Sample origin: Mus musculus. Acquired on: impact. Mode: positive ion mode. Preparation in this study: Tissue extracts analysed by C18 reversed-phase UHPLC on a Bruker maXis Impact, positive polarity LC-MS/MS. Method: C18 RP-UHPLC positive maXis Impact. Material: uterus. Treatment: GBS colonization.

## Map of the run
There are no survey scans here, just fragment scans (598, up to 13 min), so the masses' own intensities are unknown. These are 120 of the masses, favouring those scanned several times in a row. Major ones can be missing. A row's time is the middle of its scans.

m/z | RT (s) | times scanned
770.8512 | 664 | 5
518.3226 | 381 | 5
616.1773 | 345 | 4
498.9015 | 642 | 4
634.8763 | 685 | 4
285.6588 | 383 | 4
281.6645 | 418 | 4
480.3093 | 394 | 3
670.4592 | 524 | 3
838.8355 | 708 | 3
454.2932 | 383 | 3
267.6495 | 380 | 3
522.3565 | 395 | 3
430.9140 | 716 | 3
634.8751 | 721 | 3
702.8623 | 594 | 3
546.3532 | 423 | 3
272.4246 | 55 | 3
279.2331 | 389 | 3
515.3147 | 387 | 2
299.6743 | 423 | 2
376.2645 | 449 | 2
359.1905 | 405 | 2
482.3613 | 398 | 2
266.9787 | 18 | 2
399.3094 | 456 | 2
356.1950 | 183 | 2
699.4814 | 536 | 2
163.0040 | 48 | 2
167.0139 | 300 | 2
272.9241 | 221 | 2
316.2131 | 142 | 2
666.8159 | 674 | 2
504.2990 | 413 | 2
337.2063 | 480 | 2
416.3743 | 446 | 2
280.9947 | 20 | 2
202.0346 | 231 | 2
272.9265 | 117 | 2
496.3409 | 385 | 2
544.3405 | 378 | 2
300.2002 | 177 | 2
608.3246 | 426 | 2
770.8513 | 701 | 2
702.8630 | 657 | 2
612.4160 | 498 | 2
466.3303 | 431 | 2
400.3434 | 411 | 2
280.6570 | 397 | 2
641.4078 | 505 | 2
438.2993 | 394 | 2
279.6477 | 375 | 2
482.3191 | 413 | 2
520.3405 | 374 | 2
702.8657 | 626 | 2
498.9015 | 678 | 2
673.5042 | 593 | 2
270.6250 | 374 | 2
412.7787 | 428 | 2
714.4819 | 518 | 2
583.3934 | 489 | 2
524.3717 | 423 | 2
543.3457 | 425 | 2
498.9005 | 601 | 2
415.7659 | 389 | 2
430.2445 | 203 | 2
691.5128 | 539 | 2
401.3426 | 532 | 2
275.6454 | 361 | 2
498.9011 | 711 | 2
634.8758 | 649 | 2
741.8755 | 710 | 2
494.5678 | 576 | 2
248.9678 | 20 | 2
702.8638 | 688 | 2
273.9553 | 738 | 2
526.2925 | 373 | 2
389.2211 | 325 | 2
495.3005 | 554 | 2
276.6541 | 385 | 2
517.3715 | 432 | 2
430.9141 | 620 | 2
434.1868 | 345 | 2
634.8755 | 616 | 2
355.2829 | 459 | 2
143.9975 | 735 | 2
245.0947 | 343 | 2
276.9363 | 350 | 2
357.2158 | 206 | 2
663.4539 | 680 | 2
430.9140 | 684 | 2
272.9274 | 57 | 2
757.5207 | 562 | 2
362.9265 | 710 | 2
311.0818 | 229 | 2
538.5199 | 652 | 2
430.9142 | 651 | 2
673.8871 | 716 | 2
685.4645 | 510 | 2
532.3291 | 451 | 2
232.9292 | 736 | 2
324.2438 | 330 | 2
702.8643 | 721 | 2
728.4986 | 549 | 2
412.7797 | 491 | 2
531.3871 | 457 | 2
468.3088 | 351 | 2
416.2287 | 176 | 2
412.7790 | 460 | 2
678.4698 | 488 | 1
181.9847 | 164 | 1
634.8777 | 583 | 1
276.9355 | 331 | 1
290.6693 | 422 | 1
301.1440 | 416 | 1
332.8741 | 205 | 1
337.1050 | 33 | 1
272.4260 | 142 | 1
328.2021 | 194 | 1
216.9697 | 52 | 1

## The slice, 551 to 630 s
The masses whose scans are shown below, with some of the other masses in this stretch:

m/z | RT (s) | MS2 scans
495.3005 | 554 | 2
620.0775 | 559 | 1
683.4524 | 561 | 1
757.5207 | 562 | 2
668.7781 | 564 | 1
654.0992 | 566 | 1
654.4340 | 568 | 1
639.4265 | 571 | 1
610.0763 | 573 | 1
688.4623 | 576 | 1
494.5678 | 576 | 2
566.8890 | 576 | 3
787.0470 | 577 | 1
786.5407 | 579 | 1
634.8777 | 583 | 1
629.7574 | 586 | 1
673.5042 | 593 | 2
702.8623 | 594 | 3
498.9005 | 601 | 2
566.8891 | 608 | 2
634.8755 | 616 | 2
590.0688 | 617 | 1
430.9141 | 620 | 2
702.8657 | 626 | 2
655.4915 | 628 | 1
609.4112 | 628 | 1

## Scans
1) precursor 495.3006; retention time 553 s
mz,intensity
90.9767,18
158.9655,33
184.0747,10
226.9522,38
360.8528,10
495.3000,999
The ion is C29H45NaO3P+. This ion alone may not settle the call.

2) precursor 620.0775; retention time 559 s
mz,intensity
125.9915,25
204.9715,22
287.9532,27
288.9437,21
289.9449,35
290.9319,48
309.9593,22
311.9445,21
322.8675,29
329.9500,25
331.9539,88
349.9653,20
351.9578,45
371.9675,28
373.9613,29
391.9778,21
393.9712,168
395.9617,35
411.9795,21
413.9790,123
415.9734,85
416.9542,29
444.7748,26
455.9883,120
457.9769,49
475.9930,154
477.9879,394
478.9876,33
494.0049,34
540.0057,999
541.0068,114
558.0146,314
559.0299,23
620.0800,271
Likely inorganic or metal-containing ion. Confidence 0.80.

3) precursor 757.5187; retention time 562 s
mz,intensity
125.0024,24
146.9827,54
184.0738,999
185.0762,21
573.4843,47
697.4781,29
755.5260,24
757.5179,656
Tentatively the lipid PS O-34:5 (C40H70NO9P, [M+NH4]+). A better scan would help confirm this. Confidence 0.63.
Peaks:
  184.0738 C5H15NO4P+
  757.5179 C40H74N2O9P+ (precursor)

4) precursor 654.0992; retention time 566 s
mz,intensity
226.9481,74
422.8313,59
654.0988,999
Likely inorganic or metal-containing ion. A better scan would help confirm this. Confidence 0.76.

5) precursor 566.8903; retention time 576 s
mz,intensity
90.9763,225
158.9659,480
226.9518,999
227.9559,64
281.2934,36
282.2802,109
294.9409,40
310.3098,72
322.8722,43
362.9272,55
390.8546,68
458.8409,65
Likely salt cluster ion. Confidence 0.80.

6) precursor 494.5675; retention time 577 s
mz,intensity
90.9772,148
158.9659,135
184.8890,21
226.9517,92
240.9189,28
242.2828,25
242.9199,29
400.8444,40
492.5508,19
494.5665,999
Tentative composition C34H72N+. A better scan would help confirm this.

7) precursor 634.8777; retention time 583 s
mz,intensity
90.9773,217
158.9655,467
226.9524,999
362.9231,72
Likely salt cluster ion. Confidence 0.80.

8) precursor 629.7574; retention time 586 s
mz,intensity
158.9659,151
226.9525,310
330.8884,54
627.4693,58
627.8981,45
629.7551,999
Likely inorganic or metal-containing ion. Confidence 0.80.

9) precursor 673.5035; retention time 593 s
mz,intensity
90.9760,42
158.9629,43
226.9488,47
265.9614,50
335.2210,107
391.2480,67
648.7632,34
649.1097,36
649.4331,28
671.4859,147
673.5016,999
Tentative composition C39H70NaO7+. A better scan would help confirm this.

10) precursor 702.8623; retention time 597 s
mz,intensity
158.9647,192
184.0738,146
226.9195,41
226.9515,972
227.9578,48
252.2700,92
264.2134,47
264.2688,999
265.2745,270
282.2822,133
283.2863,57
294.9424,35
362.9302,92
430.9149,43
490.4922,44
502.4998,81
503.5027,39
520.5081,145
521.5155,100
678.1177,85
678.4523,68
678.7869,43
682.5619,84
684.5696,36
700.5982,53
Likely salt cluster ion. A better scan would help confirm this. Confidence 0.80.

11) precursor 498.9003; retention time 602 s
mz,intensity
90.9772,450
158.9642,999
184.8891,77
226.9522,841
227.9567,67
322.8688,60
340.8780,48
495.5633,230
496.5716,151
Likely salt cluster ion. Confidence 0.96.

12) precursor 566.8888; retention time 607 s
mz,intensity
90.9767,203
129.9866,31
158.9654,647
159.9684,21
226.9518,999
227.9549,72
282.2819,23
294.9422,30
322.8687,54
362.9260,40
Likely salt cluster ion. Confidence 0.80.

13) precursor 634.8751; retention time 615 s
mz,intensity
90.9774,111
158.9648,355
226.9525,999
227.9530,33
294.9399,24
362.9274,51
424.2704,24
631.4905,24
Likely salt cluster ion. Confidence 0.80.

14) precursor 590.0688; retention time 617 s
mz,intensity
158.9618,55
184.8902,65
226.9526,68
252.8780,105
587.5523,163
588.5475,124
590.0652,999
Likely inorganic or metal-containing ion. Confidence 0.80.

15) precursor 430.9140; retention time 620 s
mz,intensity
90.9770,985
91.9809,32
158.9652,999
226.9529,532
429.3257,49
Likely salt cluster ion. Confidence 0.80.

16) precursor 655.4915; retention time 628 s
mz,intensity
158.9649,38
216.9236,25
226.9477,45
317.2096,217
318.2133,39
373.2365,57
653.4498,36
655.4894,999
Tentative composition C39H68NaO6+.
Peaks:
  317.2096 C18H30NaO3+
  655.4894 C39H68NaO6+ (precursor)

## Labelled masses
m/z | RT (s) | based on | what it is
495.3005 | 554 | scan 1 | probably C29H45NaO3P+
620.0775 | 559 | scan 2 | probably an inorganic or metal-containing ion
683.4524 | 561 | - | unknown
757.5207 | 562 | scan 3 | tentatively PS O-34:5, C40H70NO9P [M+NH4]+
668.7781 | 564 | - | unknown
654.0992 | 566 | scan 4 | probably an inorganic or metal-containing ion
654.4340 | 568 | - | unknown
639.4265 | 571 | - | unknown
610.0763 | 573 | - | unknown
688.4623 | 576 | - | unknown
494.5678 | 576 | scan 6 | tentatively C34H72N+
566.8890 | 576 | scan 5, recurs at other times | probably a salt cluster ion (perhaps background, or a peak's tail)
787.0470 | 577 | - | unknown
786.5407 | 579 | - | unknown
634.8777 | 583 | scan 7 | probably a salt cluster ion
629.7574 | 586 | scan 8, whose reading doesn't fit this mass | unknown
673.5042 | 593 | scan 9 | tentatively C39H70NaO7+
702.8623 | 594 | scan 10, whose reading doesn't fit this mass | unknown
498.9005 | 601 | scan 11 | probably a salt cluster ion
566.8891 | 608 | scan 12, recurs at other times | probably a salt cluster ion (perhaps background, or a peak's tail)
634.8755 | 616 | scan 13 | probably a salt cluster ion
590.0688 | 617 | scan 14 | probably an inorganic or metal-containing ion
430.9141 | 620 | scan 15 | probably a salt cluster ion
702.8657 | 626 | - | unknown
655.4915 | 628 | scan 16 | tentatively C39H68NaO6+
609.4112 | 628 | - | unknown